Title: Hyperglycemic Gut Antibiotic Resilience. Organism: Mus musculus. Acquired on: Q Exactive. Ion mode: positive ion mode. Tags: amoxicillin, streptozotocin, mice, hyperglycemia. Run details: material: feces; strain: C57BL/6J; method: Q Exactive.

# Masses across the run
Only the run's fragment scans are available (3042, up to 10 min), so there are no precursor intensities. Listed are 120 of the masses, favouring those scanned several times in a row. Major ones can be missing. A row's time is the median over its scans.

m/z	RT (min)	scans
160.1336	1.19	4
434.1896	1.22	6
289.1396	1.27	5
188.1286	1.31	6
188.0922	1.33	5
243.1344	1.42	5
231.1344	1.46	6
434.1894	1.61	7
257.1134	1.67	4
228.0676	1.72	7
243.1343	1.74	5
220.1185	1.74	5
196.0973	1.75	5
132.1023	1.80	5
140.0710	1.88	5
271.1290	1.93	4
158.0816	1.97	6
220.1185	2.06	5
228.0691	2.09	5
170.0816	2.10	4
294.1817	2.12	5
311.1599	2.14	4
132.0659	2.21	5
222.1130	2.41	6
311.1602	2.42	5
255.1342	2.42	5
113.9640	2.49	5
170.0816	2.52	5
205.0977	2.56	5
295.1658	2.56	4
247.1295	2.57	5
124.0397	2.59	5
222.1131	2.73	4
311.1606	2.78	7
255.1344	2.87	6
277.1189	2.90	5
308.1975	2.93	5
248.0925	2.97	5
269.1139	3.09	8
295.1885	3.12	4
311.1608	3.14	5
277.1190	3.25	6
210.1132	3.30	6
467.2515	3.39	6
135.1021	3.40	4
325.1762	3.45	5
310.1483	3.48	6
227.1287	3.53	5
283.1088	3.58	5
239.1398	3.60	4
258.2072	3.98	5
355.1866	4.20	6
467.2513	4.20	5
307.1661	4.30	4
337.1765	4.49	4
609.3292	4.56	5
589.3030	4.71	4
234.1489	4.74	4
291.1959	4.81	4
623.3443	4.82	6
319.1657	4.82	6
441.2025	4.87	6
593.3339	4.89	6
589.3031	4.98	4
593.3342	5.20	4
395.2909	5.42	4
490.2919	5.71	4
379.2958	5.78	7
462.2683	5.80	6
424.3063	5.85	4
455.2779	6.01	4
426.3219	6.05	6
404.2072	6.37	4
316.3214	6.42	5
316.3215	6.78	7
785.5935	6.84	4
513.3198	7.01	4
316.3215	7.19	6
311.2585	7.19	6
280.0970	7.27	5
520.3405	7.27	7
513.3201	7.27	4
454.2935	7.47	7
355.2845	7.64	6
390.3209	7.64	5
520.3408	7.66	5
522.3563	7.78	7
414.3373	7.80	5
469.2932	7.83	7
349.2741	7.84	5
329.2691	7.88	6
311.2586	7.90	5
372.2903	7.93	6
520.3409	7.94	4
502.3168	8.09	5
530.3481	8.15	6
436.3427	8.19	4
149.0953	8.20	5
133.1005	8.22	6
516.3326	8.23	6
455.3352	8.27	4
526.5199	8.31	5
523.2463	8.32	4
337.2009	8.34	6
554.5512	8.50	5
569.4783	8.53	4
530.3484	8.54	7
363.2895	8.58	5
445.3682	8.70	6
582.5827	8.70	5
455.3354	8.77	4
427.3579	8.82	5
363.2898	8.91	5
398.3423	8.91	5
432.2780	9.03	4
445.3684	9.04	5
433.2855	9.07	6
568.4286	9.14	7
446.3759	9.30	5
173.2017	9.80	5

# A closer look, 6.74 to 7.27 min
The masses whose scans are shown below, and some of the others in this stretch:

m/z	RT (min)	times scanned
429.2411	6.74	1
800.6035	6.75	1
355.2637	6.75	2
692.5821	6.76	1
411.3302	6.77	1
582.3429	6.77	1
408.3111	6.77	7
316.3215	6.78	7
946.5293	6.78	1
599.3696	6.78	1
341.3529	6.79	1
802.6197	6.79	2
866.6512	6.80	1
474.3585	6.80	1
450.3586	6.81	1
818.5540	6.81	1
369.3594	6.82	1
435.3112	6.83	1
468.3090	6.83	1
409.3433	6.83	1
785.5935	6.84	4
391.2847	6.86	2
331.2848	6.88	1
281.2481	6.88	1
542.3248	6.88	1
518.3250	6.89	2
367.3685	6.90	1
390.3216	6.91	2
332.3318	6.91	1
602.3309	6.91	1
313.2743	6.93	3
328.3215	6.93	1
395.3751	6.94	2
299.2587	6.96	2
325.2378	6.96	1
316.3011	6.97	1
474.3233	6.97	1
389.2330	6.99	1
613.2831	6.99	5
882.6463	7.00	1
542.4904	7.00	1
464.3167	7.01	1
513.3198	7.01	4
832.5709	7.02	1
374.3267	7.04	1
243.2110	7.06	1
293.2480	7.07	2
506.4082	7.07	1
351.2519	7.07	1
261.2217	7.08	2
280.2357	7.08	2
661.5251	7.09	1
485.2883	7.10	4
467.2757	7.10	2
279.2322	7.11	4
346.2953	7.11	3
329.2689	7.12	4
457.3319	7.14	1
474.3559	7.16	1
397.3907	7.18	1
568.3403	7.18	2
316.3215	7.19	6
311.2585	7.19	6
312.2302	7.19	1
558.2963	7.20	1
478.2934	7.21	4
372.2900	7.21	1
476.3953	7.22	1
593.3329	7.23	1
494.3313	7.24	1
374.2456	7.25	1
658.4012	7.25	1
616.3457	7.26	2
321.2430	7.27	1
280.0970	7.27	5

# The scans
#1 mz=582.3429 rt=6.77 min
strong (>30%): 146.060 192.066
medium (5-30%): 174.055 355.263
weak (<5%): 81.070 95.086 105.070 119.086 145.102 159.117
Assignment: Ion C34H48NO7+, likely [M+H]+ of C34H47NO7; structure open. Likely class: Steroids and steroid derivatives.
Possible structures for C34H47NO7 [M+H]+ (probability): CC(CCC(=O)O)C1CCC2C3C(O)CC4CC(OC(=O)CC5C(=O)Nc6ccccc65)CCC4(C)C3CC(O)C12C (in silico) (0.17) | other (0.83)
Peak assignments: m/z 355.263 C24H35O2+ | m/z 192.066 C10H10NO3+ | m/z 174.055 C10H8NO2+ | m/z 146.060 C9H8NO+

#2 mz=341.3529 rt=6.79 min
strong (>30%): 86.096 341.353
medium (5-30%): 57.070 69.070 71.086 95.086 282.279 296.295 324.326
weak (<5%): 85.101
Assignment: Ion C21H45N2O+, likely [M+H]+ of C21H44N2O; structure open. Likely class: Fatty Acyls.
Possible structures for C21H44N2O [M+H]+ (probability): N-(5-aminopentyl)hexadecanamide, CCCCCCCCCCCCCCCC(=O)NCCCCCN (in silico) (0.11) | other (0.89)
Peak assignments: m/z 341.353 precursor | m/z 324.326 C21H42NO+ loss of NH3 | m/z 296.295 C19H38NO+ loss of C2H7N | m/z 282.279 C18H36NO+ loss of C3H9N | m/z 95.086 C7H11+ | m/z 86.096 C5H12N+ | m/z 85.101 C6H13+ | m/z 71.086 C5H11+ | m/z 69.070 C5H9+ | m/z 57.070 C4H9+

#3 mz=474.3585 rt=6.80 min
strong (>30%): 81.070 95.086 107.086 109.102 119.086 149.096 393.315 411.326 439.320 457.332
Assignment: The ion is C29H48NO4+.
Peak assignments: m/z 457.332 C29H45O4+ loss of NH3 | m/z 439.320 C29H43O3+ loss of H2O + NH3 | m/z 411.326 C28H43O2+ loss of CH5NO2 | m/z 393.315 C28H41O+ | m/z 149.096 C10H13O+ | m/z 119.086 C9H11+ | m/z 109.102 C8H13+ | m/z 107.086 C8H11+ | m/z 95.086 C7H11+ | m/z 81.070 C6H9+

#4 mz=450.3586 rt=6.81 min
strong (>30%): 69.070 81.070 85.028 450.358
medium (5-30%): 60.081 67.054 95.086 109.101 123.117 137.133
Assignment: The ion is C27H48NO4+.
Peak assignments: m/z 450.358 precursor | m/z 137.133 C10H17+ | m/z 123.117 C9H15+ | m/z 109.101 C8H13+ | m/z 95.086 C7H11+ | m/z 85.028 C4H5O2+ | m/z 81.070 C6H9+ | m/z 69.070 C5H9+ | m/z 67.054 C5H7+ | m/z 60.081 C3H10N+

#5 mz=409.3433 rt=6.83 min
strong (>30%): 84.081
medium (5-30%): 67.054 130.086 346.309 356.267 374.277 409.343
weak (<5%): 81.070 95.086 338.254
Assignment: [M+H]+ of C24H44N2O3. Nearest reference: FA 18:2 amide of lysine; the fit is partial.
Peak assignments: m/z 409.343 precursor | m/z 130.086 C6H12NO2+ | m/z 95.086 C7H11+ | m/z 84.081 C5H10N+ | m/z 81.070 C6H9+ | m/z 67.054 C5H7+

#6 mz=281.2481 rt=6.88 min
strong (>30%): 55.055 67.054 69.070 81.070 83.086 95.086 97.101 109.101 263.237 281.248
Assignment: Lipid FA 18:2 (C18H32O2, [M+H]+), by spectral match.
Peak assignments: m/z 281.248 precursor | m/z 263.237 C18H31O+ loss of H2O | m/z 109.101 C8H13+ | m/z 97.101 C7H13+ | m/z 95.086 C7H11+ | m/z 83.086 C6H11+ | m/z 81.070 C6H9+ | m/z 69.070 C5H9+ | m/z 67.054 C5H7+ | m/z 55.055 C4H7+

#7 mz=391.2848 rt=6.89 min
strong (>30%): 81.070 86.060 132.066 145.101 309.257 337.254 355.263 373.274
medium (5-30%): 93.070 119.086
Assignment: Precursor loses H2O to 373.274, 2 H2O to 355.263. Low-mass fragments fit 145.101 C11H13+, 132.066 C5H10NO3+, 119.086 C9H11+, 93.070 C7H9+, 86.060 C4H8NO+, 81.070 C6H9+.

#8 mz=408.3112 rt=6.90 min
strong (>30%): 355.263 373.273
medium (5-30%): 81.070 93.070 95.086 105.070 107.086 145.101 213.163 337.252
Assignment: Tentatively 7alpha-hydroxy-3-oxo-5beta-cholan-24-oate, CC(CCC(=O)O)C1CCC2C3C(O)CC4CC(=O)CCC4(C)C3CCC12C or a related isomer (C24H38O4, [M+NH4]+).
Peak assignments: m/z 373.273 C24H37O3+ loss of H2O + NH3 | m/z 355.263 C24H35O2+ loss of 2 H2O + NH3 | m/z 337.252 C24H33O+ | m/z 213.163 C16H21+ | m/z 145.101 C11H13+ | m/z 107.086 C8H11+ | m/z 105.070 C8H9+ | m/z 95.086 C7H11+ | m/z 93.070 C7H9+ | m/z 81.070 C6H9+

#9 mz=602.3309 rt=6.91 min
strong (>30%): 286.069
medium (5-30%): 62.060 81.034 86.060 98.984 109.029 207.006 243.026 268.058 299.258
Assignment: Low-mass fragments fit 109.029 C6H5O2+, 86.060 C4H8NO+, 81.034 C5H5O+, 62.060 C2H8NO+. Tentative formulas, best first: C31H49NNaO9+, score 0.25.

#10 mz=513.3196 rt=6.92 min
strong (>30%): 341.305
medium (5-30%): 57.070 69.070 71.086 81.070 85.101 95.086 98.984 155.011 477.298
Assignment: Likely the lipid LPG 18:0 (C24H49O9P, [M+H]+).
Peak assignments: m/z 477.298 C24H46O7P+ loss of 2 H2O | m/z 341.305 C21H41O3+ | m/z 155.011 C3H8O5P+ | m/z 98.984 H4O4P+ | m/z 95.086 C7H11+ | m/z 85.101 C6H13+ | m/z 81.070 C6H9+ | m/z 71.086 C5H11+ | m/z 69.070 C5H9+ | m/z 57.070 C4H9+

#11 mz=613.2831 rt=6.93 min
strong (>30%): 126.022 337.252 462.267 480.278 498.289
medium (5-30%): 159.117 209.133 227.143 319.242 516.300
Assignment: The ion is C26H49N2O10S2+. Likely class: Steroids and steroid derivatives.
Peak assignments: m/z 516.300 C26H46NO7S+ loss of H3NO3S | m/z 227.143 C16H19O+ | m/z 159.117 C12H15+ | m/z 126.022 C2H8NO3S+

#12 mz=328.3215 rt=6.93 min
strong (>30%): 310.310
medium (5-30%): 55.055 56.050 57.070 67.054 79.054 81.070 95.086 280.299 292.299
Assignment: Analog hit: SPB 17:1;O2 | [M+H]+ | delta +42.0470 | +C3H6. So [M+H]+ of C20H41NO2. Most simply C3H6 more (longer chain), position undetermined. The scaffold is a hypothesis.
Peak assignments: m/z 310.310 C20H40NO+ loss of H2O | m/z 292.299 C20H38N+ loss of 2 H2O | m/z 95.086 C7H11+ | m/z 81.070 C6H9+ | m/z 79.054 C6H7+ | m/z 67.054 C5H7+ | m/z 57.070 C4H9+ | m/z 56.050 C3H6N+ | m/z 55.055 C4H7+

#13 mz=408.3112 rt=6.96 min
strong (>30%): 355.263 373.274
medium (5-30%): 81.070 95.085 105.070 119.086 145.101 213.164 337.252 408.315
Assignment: Tentatively 7alpha-hydroxy-3-oxo-5beta-cholan-24-oate, CC(CCC(=O)O)C1CCC2C3C(O)CC4CC(=O)CCC4(C)C3CCC12C or a related isomer (C24H38O4, [M+NH4]+).
Peak assignments: m/z 408.315 precursor | m/z 373.274 C24H37O3+ loss of H2O + NH3 | m/z 355.263 C24H35O2+ loss of 2 H2O + NH3 | m/z 337.252 C24H33O+ | m/z 213.164 C16H21+ | m/z 145.101 C11H13+ | m/z 119.086 C9H11+ | m/z 105.070 C8H9+ | m/z 95.085 C7H11+ | m/z 81.070 C6H9+

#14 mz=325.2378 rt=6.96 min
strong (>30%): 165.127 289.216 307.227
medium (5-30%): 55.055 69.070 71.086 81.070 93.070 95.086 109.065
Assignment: Ion C19H33O4+, likely [M+H]+ of C19H32O4; structure open.
Peak assignments: m/z 307.227 C19H31O3+ loss of H2O | m/z 289.216 C19H29O2+ loss of 2 H2O | m/z 165.127 C11H17O+ | m/z 109.065 C7H9O+ | m/z 95.086 C7H11+ | m/z 93.070 C7H9+ | m/z 81.070 C6H9+ | m/z 71.086 C5H11+ | m/z 69.070 C5H9+ | m/z 55.055 C4H7+

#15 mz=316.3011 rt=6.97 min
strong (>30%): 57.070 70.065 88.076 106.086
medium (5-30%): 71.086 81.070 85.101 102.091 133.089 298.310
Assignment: Low-mass fragments fit 106.086 C4H12NO2+, 102.091 C5H12NO+, 88.076 C4H10NO+, 85.101 C6H13+, 81.070 C6H9+, 71.086 C5H11+, 70.065 C4H8N+, 57.070 C4H9+. Possible markers: 70.065 (proline immonium).

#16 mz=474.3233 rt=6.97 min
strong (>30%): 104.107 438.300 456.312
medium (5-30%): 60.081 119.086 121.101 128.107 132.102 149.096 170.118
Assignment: Precursor ion composition C28H44NO5+; no structure assigned.
Peak assignments: m/z 456.312 C28H42NO4+ loss of H2O | m/z 438.300 C28H40NO3+ loss of 2 H2O | m/z 170.118 C9H16NO2+ | m/z 149.096 C10H13O+ | m/z 132.102 C6H14NO2+ | m/z 128.107 C7H14NO+ | m/z 121.101 C9H13+ | m/z 119.086 C9H11+ | m/z 104.107 C5H14NO+ | m/z 60.081 C3H10N+

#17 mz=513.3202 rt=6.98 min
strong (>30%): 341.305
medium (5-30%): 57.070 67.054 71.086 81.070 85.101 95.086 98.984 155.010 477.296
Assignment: A weak lead: LPG 18:0, C24H49O9P, [M+H]+.
Peak assignments: m/z 341.305 C21H41O3+ | m/z 155.010 C3H8O5P+ | m/z 98.984 H4O4P+ | m/z 95.086 C7H11+ | m/z 85.101 C6H13+ | m/z 81.070 C6H9+ | m/z 71.086 C5H11+ | m/z 67.054 C5H7+ | m/z 57.070 C4H9+

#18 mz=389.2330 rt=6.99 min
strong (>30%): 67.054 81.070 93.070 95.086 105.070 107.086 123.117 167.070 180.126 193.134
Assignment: The ion is C23H33O5+.
Peak assignments: m/z 167.070 C9H11O3+ | m/z 123.117 C9H15+ | m/z 107.086 C8H11+ | m/z 105.070 C8H9+ | m/z 95.086 C7H11+ | m/z 93.070 C7H9+ | m/z 81.070 C6H9+ | m/z 67.054 C5H7+

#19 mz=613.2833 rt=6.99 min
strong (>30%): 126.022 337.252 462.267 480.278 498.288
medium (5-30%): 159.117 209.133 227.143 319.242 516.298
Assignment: The ion is C26H49N2O10S2+.
Peak assignments: m/z 516.298 C26H46NO7S+ loss of H3NO3S | m/z 227.143 C16H19O+ | m/z 159.117 C12H15+ | m/z 126.022 C2H8NO3S+

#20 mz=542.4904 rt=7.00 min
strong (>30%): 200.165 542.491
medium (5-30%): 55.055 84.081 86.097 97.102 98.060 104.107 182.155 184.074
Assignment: Low-mass fragments fit 104.107 C5H14NO+, 98.060 C5H8NO+, 97.102 C7H13+, 86.097 C5H12N+, 84.081 C5H10N+, 55.055 C4H7+. Possible markers: 104.107 (choline), 84.081 (lysine or pipecolate immonium).

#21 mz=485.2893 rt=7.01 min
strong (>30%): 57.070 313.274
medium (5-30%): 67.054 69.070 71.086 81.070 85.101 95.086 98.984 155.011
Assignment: A weak lead: LPG 16:0, C22H45O9P, [M+H]+.
Peak assignments: m/z 313.274 C19H37O3+ | m/z 155.011 C3H8O5P+ | m/z 98.984 H4O4P+ | m/z 95.086 C7H11+ | m/z 85.101 C6H13+ | m/z 81.070 C6H9+ | m/z 71.086 C5H11+ | m/z 69.070 C5H9+ | m/z 67.054 C5H7+ | m/z 57.070 C4H9+

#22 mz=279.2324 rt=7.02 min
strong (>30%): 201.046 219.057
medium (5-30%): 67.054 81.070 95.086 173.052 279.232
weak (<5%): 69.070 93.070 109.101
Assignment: The ion is C18H31O2+.

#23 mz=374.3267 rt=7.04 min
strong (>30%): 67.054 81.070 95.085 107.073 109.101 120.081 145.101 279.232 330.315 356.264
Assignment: Low-mass fragments fit 145.101 C11H13+, 120.081 C8H10N+, 109.101 C8H13+, 95.085 C7H11+, 81.070 C6H9+, 67.054 C5H7+. Possible markers: 120.081 (phenylalanine immonium).

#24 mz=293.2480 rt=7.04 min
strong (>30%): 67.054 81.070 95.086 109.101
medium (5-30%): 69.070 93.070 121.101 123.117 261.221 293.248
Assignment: A weak lead: FA 18:3 methyl ester, C19H32O2, [M+H]+.
Peak assignments: m/z 293.248 precursor | m/z 261.221 C18H29O+ loss of CH4O | m/z 123.117 C9H15+ | m/z 121.101 C9H13+ | m/z 109.101 C8H13+ | m/z 95.086 C7H11+ | m/z 93.070 C7H9+ | m/z 81.070 C6H9+ | m/z 69.070 C5H9+ | m/z 67.054 C5H7+

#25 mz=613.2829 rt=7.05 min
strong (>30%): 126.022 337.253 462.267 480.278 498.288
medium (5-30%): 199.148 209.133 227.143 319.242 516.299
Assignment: The ion is C26H49N2O10S2+.
Peak assignments: m/z 516.299 C26H46NO7S+ loss of H3NO3S | m/z 227.143 C16H19O+ | m/z 199.148 C15H19+ | m/z 126.022 C2H8NO3S+

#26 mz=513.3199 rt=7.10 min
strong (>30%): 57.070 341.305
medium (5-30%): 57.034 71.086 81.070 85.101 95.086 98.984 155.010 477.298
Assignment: Likely the lipid LPG 18:0 (C24H49O9P, [M+H]+).
Peak assignments: m/z 477.298 C24H46O7P+ loss of 2 H2O | m/z 341.305 C21H41O3+ | m/z 155.010 C3H8O5P+ | m/z 98.984 H4O4P+ | m/z 95.086 C7H11+ | m/z 85.101 C6H13+ | m/z 81.070 C6H9+ | m/z 71.086 C5H11+ | m/z 57.070 C4H9+ | m/z 57.034 C3H5O+

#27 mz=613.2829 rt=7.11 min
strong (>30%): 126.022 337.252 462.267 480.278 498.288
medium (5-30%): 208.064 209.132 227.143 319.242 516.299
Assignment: The ion is C26H49N2O10S2+.
Peak assignments: m/z 516.299 C26H46NO7S+ loss of H3NO3S | m/z 227.143 C16H19O+ | m/z 208.064 C7H14NO4S+ | m/z 126.022 C2H8NO3S+

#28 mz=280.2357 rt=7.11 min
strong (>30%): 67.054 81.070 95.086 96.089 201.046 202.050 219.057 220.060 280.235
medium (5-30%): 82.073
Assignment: The ion is C18H31O2+. The selected precursor is its M+1 isotope peak.

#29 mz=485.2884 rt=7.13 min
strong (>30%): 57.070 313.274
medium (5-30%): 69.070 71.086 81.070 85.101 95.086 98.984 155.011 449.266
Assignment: A weak lead: LPG 16:0, C22H45O9P, [M+H]+.
Peak assignments: m/z 449.266 C22H42O7P+ loss of 2 H2O | m/z 313.274 C19H37O3+ | m/z 155.011 C3H8O5P+ | m/z 98.984 H4O4P+ | m/z 95.086 C7H11+ | m/z 85.101 C6H13+ | m/z 81.070 C6H9+ | m/z 71.086 C5H11+ | m/z 69.070 C5H9+ | m/z 57.070 C4H9+

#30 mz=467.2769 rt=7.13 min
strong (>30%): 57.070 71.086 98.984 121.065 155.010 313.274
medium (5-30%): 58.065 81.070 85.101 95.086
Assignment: Best ion formula, uncertain: C22H44O8P+.
Peak assignments: m/z 313.274 C19H37O3+ | m/z 155.010 C3H8O5P+ | m/z 121.065 C8H9O+ | m/z 98.984 H4O4P+ | m/z 95.086 C7H11+ | m/z 85.101 C6H13+ | m/z 81.070 C6H9+ | m/z 71.086 C5H11+ | m/z 57.070 C4H9+

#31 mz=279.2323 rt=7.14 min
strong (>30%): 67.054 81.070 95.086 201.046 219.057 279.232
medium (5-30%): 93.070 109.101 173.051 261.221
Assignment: The ion is C18H31O2+.
Peak assignments: m/z 279.232 precursor | m/z 261.221 C18H29O+ loss of H2O | m/z 109.101 C8H13+ | m/z 95.086 C7H11+ | m/z 93.070 C7H9+ | m/z 81.070 C6H9+ | m/z 67.054 C5H7+

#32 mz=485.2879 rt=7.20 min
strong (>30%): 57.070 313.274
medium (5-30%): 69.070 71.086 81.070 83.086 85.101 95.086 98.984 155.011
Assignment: A weak lead: LPG 16:0, C22H45O9P, [M+H]+.
Peak assignments: m/z 313.274 C19H37O3+ | m/z 155.011 C3H8O5P+ | m/z 98.984 H4O4P+ | m/z 95.086 C7H11+ | m/z 85.101 C6H13+ | m/z 83.086 C6H11+ | m/z 81.070 C6H9+ | m/z 71.086 C5H11+ | m/z 69.070 C5H9+ | m/z 57.070 C4H9+

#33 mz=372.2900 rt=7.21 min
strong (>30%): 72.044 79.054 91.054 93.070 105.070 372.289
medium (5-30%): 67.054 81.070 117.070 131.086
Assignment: The ion is C24H38NO2+.
Peak assignments: m/z 372.289 precursor | m/z 131.086 C10H11+ | m/z 117.070 C9H9+ | m/z 105.070 C8H9+ | m/z 93.070 C7H9+ | m/z 91.054 C7H7+ | m/z 81.070 C6H9+ | m/z 79.054 C6H7+ | m/z 72.044 C3H6NO+ | m/z 67.054 C5H7+

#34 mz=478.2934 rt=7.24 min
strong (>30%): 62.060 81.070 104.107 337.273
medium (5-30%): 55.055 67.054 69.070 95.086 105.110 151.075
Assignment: lysophosphatidylethanolamine; LPE 18:2; C23H44NO7P; [M+H]+.
Peak assignments: m/z 337.273 C21H37O3+ | m/z 151.075 C9H11O2+ | m/z 95.086 C7H11+ | m/z 81.070 C6H9+ | m/z 69.070 C5H9+ | m/z 67.054 C5H7+ | m/z 62.060 C2H8NO+ | m/z 55.055 C4H7+

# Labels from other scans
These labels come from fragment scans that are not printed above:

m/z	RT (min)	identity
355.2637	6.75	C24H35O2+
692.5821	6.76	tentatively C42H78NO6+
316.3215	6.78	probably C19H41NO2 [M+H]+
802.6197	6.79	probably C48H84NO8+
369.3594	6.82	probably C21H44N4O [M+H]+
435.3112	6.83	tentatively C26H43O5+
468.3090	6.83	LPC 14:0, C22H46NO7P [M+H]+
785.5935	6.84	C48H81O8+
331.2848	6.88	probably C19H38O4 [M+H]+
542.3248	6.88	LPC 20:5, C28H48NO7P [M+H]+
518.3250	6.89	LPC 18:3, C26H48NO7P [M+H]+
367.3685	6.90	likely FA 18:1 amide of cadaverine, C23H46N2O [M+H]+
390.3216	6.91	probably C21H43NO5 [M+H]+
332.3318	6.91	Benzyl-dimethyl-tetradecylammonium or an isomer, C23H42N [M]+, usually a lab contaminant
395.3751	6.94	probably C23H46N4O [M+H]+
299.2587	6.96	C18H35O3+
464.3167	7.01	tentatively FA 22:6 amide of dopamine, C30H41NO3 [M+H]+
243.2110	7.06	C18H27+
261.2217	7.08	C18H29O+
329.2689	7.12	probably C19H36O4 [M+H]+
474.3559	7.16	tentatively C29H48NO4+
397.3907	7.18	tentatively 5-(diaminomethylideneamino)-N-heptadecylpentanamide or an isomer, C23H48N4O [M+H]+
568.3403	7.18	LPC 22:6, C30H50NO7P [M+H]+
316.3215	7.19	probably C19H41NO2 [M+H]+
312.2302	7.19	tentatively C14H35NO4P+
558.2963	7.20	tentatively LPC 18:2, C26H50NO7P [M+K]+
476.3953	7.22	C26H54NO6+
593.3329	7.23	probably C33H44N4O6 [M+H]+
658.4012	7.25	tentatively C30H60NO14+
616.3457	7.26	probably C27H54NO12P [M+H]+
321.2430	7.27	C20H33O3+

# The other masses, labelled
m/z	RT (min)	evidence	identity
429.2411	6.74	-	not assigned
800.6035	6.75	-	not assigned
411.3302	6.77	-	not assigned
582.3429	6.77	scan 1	probably C34H47NO7 [M+H]+
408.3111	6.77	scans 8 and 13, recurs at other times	tentatively 7alpha-hydroxy-3-oxo-5beta-cholan-24-oate or an isomer, C24H38O4 [M+NH4]+ (perhaps background, or a peak's tail)
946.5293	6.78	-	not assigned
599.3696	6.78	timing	probably [M+NH4]+ of the molecule that gives 582.3429 (C34H47NO7)
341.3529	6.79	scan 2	probably C21H44N2O [M+H]+
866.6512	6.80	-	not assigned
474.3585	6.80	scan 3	C29H48NO4+
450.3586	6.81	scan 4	C27H48NO4+
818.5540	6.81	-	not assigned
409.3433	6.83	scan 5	tentatively FA 18:2 amide of lysine or an isomer, C24H44N2O3 [M+H]+
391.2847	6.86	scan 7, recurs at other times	not assigned (perhaps background, or a peak's tail)
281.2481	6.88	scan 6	putatively FA 18:2, C18H32O2 [M+H]+
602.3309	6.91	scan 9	not assigned
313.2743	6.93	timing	probably [M+H-H2O]+ of the molecule that gives 331.2848 (C19H38O4)
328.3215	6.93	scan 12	probably C20H41NO2 [M+H]+
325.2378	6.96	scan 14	probably C19H32O4 [M+H]+
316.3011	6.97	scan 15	not assigned
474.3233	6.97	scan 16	C28H44NO5+
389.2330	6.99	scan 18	C23H33O5+
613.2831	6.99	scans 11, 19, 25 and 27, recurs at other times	C26H49N2O10S2+ (perhaps background, or a peak's tail)
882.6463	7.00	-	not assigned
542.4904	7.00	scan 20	not assigned
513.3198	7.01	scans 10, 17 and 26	likely LPG 18:0, C24H49O9P [M+H]+
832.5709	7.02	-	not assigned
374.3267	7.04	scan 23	not assigned
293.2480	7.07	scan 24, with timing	tentatively FA 18:3 methyl ester, C19H32O2 [M+H]+, though it may just be [M+H-2H2O]+ of the molecule that gives 329.2689 (C19H36O4)
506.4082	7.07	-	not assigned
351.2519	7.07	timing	probably [M+Na]+ of the molecule that gives 329.2689 (C19H36O4)
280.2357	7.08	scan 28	perhaps an isotope peak of C18H31O2+
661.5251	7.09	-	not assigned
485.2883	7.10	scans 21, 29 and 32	tentatively LPG 16:0, C22H45O9P [M+H]+
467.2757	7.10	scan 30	tentatively C22H44O8P+
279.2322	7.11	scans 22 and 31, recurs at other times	probably C18H31O2+ (perhaps background, or a peak's tail)
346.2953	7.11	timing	probably [M+NH4]+ of the molecule that gives 329.2689 (C19H36O4)
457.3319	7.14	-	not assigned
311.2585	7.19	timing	probably [M+H-H2O]+ of the molecule that gives 329.2689 (C19H36O4)
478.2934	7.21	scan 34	LPE 18:2, C23H44NO7P [M+H]+
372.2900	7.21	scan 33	C24H38NO2+
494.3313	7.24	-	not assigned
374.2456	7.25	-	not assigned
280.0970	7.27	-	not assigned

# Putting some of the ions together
- At 6.77 min, 2 masses probably come from one molecule, C34H47NO7: 582.3429 [M+H]+ and 599.3696 [M+NH4]+.
- At 6.88 min, 2 masses probably come from one molecule, C19H38O4: 331.2848 [M+H]+ and 313.2743 [M+H-H2O]+.
- At 7.12 min, 4 masses probably come from one molecule, C19H36O4: 329.2689 [M+H]+, 351.2519 [M+Na]+, 346.2953 [M+NH4]+ and 311.2585 [M+H-H2O]+.